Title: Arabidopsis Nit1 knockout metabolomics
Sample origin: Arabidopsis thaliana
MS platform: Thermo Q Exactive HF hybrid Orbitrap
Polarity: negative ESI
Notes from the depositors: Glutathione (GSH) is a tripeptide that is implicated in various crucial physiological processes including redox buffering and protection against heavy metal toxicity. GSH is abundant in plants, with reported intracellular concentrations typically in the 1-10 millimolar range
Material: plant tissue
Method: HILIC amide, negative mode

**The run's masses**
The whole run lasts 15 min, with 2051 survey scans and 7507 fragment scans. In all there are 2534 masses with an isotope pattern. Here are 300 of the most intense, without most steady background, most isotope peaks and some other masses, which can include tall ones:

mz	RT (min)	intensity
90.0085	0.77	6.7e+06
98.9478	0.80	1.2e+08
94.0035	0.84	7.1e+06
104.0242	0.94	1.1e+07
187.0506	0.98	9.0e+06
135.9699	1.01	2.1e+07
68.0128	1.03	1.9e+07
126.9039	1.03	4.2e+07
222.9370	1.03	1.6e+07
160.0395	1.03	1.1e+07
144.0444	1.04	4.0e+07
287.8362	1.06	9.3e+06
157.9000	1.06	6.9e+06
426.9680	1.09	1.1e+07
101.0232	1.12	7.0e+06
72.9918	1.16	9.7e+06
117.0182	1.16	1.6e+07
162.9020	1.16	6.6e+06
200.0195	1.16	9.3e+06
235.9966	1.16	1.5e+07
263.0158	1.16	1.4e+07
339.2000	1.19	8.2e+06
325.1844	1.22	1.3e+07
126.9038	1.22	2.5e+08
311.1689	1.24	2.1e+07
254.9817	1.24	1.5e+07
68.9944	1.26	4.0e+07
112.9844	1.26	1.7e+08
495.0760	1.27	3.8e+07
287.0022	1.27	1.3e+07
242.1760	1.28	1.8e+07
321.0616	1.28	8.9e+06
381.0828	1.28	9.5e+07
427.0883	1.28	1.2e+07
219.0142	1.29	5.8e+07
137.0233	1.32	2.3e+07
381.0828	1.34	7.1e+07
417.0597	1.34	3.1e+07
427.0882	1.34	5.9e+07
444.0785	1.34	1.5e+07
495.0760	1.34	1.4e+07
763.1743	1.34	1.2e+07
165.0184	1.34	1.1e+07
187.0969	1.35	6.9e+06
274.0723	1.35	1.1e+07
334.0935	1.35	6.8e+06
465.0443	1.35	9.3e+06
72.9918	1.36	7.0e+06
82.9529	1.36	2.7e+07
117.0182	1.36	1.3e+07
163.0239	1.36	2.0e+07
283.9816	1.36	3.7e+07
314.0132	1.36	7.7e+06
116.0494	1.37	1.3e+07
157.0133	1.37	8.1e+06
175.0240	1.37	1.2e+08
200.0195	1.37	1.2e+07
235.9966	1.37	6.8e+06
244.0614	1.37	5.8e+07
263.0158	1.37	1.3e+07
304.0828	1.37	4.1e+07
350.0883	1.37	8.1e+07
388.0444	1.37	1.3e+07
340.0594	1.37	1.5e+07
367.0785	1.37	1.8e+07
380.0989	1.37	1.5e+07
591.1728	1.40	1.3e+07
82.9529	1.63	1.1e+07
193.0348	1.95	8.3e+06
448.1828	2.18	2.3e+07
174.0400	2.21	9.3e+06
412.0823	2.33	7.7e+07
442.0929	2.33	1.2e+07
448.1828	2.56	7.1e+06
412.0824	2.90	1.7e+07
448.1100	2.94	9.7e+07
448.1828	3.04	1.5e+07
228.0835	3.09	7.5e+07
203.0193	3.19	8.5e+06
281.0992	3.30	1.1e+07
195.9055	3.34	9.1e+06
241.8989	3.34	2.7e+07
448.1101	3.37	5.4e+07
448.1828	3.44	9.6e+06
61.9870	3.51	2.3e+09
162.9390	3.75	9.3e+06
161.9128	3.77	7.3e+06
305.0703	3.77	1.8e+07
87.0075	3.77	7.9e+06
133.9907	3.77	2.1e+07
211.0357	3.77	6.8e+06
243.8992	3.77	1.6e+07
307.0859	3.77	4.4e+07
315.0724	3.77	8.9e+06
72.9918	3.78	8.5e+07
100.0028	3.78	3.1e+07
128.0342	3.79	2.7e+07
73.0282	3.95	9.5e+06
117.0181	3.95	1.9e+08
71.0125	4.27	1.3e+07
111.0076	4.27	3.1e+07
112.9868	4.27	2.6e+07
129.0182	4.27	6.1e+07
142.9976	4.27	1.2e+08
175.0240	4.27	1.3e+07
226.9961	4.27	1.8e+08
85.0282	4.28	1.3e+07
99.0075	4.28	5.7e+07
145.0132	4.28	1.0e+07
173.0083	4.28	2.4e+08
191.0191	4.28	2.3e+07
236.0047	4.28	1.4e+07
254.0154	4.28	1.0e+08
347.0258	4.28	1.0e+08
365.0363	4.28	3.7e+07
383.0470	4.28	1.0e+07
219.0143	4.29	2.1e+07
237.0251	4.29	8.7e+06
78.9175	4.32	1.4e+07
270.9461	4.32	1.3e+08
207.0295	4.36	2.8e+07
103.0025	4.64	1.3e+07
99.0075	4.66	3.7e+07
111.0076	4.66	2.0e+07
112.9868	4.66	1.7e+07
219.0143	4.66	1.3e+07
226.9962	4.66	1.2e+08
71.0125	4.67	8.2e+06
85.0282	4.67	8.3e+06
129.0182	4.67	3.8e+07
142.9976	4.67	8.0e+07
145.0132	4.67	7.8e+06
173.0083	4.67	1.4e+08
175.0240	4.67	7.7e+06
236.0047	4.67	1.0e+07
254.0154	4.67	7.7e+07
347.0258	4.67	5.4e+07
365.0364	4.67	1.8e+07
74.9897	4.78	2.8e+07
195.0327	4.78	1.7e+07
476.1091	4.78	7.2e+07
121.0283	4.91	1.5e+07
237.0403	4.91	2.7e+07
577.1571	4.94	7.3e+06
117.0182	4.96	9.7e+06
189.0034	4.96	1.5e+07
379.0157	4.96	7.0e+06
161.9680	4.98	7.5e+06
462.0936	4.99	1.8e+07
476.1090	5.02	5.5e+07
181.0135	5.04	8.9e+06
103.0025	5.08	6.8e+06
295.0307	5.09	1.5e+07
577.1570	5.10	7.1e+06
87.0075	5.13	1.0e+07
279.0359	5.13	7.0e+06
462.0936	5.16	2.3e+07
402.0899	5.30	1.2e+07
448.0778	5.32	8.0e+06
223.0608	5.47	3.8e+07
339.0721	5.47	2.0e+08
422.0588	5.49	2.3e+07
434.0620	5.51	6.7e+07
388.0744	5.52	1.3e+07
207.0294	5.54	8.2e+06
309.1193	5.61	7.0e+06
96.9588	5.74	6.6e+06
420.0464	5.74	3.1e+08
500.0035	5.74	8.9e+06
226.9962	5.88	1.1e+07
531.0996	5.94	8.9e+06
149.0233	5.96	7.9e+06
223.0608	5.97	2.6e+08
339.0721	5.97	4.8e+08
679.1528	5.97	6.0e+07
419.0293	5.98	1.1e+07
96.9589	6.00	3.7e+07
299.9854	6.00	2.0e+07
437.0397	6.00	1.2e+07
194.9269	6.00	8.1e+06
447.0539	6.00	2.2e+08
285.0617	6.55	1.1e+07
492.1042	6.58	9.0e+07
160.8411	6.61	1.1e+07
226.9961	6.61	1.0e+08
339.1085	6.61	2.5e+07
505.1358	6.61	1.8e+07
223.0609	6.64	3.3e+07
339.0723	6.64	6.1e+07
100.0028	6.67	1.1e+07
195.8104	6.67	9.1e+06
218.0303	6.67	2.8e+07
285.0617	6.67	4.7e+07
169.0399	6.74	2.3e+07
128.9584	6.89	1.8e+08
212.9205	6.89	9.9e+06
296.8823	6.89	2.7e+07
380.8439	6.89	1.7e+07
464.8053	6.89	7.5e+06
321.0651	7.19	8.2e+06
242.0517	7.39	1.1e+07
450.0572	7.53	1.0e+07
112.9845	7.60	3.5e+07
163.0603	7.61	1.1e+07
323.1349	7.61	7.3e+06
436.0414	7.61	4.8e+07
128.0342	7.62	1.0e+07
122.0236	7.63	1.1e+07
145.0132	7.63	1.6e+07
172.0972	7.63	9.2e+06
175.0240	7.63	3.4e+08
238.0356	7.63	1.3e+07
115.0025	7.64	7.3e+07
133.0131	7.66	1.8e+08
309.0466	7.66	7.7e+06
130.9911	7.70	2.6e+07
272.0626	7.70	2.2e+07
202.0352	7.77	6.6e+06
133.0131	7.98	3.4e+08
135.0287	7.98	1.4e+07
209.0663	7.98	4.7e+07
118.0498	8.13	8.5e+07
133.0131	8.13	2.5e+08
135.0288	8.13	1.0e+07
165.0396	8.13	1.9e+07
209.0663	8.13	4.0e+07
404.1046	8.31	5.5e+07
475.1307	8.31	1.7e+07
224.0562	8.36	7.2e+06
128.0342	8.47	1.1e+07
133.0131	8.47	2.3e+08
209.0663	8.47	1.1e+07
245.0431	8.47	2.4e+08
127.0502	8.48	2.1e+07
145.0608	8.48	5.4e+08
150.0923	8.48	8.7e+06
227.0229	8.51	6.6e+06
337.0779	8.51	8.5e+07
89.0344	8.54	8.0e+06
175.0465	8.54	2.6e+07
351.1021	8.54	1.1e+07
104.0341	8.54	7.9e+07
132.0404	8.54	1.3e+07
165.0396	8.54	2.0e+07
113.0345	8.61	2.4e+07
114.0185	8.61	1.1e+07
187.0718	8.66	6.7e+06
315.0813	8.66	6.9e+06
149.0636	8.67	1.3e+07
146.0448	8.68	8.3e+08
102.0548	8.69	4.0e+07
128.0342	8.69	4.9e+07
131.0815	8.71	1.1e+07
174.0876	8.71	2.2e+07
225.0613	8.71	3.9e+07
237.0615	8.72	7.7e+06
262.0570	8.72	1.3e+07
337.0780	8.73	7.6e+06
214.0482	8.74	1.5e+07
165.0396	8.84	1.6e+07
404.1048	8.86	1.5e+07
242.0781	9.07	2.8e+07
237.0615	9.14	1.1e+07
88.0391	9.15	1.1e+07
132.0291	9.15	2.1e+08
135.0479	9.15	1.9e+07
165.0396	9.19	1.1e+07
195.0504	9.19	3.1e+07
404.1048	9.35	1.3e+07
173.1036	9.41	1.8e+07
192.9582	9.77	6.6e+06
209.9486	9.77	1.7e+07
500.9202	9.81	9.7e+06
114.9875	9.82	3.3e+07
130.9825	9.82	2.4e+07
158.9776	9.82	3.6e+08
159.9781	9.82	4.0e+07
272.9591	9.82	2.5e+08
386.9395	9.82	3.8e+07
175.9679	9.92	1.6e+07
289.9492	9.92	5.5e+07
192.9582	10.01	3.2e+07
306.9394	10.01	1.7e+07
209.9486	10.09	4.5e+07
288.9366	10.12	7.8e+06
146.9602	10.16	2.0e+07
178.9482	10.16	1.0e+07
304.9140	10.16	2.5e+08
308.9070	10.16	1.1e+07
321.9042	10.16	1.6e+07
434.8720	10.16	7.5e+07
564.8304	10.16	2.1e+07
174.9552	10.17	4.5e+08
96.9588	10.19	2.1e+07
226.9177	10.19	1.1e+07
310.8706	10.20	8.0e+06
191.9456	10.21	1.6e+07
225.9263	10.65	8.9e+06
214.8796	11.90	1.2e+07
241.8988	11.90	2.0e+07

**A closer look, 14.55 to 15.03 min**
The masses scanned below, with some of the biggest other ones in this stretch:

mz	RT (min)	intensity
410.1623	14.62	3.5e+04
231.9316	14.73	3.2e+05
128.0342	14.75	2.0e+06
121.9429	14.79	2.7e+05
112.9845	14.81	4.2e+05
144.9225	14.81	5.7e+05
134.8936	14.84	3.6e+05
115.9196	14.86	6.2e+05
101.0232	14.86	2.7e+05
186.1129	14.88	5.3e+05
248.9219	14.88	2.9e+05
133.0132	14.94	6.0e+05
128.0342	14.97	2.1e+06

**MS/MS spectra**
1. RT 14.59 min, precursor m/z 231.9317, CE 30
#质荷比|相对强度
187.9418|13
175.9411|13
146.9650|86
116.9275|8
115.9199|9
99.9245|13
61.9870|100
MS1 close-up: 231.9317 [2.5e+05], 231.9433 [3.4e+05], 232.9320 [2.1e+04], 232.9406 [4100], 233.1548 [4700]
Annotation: Reads as inorganic or metal-containing ion. The spectrum may be mixed.

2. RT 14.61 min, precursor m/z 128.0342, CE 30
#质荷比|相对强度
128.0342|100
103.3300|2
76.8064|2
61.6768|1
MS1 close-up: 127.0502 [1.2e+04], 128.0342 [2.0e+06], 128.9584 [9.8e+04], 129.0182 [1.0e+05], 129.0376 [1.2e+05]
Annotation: Best ion formula, uncertain: C5H6NO3-. This scan alone may not settle the call.

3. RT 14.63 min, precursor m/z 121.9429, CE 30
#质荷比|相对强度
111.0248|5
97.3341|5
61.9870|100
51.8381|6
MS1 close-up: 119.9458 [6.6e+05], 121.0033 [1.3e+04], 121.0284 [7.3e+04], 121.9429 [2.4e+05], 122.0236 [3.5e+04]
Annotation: Reads as inorganic or metal-containing ion. This scan alone may not settle the call.

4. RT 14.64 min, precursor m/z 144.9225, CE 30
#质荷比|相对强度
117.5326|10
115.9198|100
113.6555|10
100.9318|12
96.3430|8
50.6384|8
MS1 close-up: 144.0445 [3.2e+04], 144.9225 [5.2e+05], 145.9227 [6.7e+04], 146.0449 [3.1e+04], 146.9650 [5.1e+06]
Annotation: Reads as inorganic or metal-containing ion.

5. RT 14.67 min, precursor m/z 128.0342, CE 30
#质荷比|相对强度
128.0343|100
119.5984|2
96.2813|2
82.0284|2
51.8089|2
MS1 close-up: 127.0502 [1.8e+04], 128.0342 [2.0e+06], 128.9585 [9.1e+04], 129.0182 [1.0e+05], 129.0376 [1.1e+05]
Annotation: Ion formula C5H6NO3-; adduct and structure open. This scan alone may not settle the call.

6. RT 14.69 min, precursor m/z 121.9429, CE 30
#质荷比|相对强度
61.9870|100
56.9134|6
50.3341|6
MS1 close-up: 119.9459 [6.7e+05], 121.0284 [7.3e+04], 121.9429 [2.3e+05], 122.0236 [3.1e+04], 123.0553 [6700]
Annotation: Reads as inorganic or metal-containing ion. This scan alone may not settle the call.

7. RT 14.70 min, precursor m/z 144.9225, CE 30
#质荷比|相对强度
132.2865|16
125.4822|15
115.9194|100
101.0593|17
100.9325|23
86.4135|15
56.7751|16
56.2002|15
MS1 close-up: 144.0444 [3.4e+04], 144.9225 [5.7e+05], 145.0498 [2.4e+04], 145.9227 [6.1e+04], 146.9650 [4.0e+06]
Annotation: Reads as inorganic or metal-containing ion.

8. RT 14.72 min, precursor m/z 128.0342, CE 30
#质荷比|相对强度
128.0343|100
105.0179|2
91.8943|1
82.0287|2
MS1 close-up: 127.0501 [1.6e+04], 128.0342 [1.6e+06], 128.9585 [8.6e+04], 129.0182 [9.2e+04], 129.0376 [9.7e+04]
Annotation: Ion formula C5H6NO3-; adduct and structure open. This scan alone may not settle the call.

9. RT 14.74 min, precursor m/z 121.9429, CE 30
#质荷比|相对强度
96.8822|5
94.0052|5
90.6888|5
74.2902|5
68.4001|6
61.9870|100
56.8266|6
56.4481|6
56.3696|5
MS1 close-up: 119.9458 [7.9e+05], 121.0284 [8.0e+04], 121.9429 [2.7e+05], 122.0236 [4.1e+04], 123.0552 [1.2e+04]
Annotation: Reads as inorganic or metal-containing ion. This scan alone may not settle the call.

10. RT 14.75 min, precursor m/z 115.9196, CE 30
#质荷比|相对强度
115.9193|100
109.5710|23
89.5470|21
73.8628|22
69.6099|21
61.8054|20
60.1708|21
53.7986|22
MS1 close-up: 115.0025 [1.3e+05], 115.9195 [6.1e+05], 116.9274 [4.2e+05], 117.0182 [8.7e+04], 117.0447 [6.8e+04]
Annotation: Reads as inorganic or metal-containing ion. This scan alone may not settle the call.

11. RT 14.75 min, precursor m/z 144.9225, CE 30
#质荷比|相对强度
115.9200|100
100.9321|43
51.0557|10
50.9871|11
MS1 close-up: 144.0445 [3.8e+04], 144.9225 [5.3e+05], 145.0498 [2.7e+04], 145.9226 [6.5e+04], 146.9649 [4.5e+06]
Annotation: Reads as inorganic or metal-containing ion. This scan alone may not settle the call.

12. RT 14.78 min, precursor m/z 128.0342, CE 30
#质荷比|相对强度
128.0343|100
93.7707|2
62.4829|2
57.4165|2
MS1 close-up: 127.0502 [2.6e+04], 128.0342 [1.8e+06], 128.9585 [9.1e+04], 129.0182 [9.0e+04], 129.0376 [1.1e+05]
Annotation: Best ion formula, uncertain: C5H6NO3-. This scan alone may not settle the call.

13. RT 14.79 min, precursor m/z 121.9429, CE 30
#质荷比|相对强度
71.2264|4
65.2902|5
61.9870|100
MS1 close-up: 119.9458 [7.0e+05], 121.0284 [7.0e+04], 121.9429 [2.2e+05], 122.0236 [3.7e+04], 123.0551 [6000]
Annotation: Reads as inorganic or metal-containing ion. This scan alone may not settle the call.

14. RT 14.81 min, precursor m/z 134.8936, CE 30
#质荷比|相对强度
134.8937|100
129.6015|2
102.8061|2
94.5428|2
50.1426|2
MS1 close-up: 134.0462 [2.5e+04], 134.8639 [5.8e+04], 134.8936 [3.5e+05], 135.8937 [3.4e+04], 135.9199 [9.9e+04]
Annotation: Reads as inorganic or metal-containing ion. This scan alone may not settle the call.

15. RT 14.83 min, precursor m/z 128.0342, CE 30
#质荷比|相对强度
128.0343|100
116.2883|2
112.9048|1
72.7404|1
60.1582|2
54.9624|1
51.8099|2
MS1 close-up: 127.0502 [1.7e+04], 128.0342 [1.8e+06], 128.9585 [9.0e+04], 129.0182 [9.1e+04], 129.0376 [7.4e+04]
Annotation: Best ion formula, uncertain: C5H6NO3-. This scan alone may not settle the call.

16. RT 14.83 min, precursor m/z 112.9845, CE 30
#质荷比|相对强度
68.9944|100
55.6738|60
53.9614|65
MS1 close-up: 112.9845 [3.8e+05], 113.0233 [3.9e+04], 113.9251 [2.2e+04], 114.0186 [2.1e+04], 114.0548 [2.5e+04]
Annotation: Likely Trifluoroacetic acid, O=C(O)C(F)(F)F (C2HF3O2, [M-H]-). Much of the strong signal is not assigned to this ion.

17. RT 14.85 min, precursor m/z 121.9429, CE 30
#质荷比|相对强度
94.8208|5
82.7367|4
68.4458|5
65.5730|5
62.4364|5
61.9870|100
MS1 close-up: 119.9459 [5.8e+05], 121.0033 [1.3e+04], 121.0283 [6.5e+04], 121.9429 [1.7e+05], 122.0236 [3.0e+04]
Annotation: Reads as inorganic or metal-containing ion. This scan alone may not settle the call.

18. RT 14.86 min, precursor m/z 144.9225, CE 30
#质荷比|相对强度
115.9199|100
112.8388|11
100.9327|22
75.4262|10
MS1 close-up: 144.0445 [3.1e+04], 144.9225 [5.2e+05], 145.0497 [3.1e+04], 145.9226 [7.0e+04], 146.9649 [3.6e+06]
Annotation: Reads as inorganic or metal-containing ion. This scan alone may not settle the call.

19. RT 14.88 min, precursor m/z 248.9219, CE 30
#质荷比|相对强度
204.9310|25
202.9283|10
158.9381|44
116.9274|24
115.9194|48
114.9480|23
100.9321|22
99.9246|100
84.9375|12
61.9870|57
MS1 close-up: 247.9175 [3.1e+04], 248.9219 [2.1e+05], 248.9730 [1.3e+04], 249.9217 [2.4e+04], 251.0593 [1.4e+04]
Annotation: Reads as inorganic or metal-containing ion.

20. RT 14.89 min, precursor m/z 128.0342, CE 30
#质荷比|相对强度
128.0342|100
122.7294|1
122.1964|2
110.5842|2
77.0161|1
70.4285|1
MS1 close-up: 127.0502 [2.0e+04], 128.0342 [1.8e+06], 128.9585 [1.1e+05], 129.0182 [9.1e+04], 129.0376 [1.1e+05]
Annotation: Best ion formula, uncertain: C5H6NO3-. This scan alone may not settle the call.

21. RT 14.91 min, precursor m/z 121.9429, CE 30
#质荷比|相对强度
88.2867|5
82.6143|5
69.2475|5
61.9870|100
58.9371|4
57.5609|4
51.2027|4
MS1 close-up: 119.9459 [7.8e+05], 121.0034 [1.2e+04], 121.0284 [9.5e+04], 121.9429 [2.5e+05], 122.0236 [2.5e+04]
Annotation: Reads as inorganic or metal-containing ion. This scan alone may not settle the call.

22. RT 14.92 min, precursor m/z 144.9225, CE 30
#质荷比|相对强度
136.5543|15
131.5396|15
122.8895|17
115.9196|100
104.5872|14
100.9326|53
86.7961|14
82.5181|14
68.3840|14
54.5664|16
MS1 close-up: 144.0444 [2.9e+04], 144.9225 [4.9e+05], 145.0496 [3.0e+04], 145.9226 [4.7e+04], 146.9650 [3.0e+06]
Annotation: Reads as inorganic or metal-containing ion. This scan alone may not settle the call.

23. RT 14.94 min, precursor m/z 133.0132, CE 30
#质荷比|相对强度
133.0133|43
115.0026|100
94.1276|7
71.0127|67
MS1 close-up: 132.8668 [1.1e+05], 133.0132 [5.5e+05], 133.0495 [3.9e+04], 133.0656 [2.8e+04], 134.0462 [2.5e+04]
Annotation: Ion formula C4H5O5-; adduct and structure open. This scan alone may not settle the call.
Assigned peaks:
m/z 71.0127 C3H3O2- (CH2O3 lost)
m/z 115.0026 C4H3O4- (H2O lost)
m/z 133.0133 C4H5O5- (precursor)

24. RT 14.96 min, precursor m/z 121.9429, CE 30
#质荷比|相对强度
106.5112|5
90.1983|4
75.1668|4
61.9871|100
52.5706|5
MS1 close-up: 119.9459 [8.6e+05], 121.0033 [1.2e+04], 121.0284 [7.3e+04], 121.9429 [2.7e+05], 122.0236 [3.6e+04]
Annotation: Reads as inorganic or metal-containing ion. This scan alone may not settle the call.

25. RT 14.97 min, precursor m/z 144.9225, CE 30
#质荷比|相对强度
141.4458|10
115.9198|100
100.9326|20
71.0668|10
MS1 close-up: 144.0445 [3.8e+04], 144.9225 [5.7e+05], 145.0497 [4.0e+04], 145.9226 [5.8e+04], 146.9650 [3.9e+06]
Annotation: Reads as inorganic or metal-containing ion. This scan alone may not settle the call.

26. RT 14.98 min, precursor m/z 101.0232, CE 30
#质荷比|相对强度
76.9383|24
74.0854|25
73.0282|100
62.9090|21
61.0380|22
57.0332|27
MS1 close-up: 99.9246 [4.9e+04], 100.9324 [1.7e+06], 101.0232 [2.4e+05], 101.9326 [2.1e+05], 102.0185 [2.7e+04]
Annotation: Mass differences fit CO to 73.0282. Fragments with one fitting formula: 73.0282 C3H5O2-, 57.0332 C3H5O-. Formula: undetermined. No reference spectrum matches. The spectrum may be mixed.

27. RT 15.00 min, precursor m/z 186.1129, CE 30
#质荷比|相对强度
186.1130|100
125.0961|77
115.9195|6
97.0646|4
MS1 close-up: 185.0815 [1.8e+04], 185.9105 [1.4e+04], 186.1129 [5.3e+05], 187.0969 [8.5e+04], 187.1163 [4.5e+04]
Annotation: [M-H]- of C9H17NO3; best candidate, uncertain: 9-amino-9-oxononanoic acid, NC(=O)CCCCCCCC(=O)O. Class: Fatty Acyls.
Assigned peaks:
m/z 97.0646 C6H9O- (C3H7NO2 lost)
m/z 125.0961 C8H13O- (CH3NO2 lost)
m/z 186.1130 C9H16NO3- (precursor)
Candidates for C9H17NO3 [M-H]-, with the chance of each:
9-amino-9-oxononanoic acid, NC(=O)CCCCCCCC(=O)O 50%
8-amino-2-methyl-8-oxooctanoic acid, CC(CCCCCC(N)=O)C(=O)O 4%
something else 46%

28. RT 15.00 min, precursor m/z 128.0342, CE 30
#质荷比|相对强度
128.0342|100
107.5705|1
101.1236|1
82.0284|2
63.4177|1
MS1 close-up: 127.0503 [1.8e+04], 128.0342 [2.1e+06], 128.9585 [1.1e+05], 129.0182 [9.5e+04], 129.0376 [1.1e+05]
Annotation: Ion formula C5H6NO3-; adduct and structure open.

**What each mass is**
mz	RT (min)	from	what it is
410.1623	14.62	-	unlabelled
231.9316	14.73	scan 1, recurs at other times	probably an inorganic or metal-containing ion (perhaps background, or a peak's tail)
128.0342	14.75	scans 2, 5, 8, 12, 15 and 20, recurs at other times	tentatively C5H6NO3- (perhaps background, or a peak's tail)
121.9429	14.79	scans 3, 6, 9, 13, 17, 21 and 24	probably an inorganic or metal-containing ion
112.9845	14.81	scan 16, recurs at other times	likely Trifluoroacetic acid, C2HF3O2 [M-H]- (the spectrum may be mixed), usually a lab contaminant (perhaps background, or a peak's tail)
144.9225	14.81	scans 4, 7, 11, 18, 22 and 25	probably an inorganic or metal-containing ion
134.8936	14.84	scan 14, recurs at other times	probably an inorganic or metal-containing ion (perhaps background, or a peak's tail)
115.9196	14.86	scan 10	probably an inorganic or metal-containing ion
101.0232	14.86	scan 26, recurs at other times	unlabelled (perhaps background, or a peak's tail)
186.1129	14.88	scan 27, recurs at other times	tentatively 9-amino-9-oxononanoic acid, C9H17NO3 [M-H]- (perhaps background, or a peak's tail)
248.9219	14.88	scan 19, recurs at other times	probably an inorganic or metal-containing ion (perhaps background, or a peak's tail)
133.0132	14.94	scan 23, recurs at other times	probably C4H5O5- (perhaps background, or a peak's tail)
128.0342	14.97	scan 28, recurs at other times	probably C5H6NO3- (perhaps background, or a peak's tail)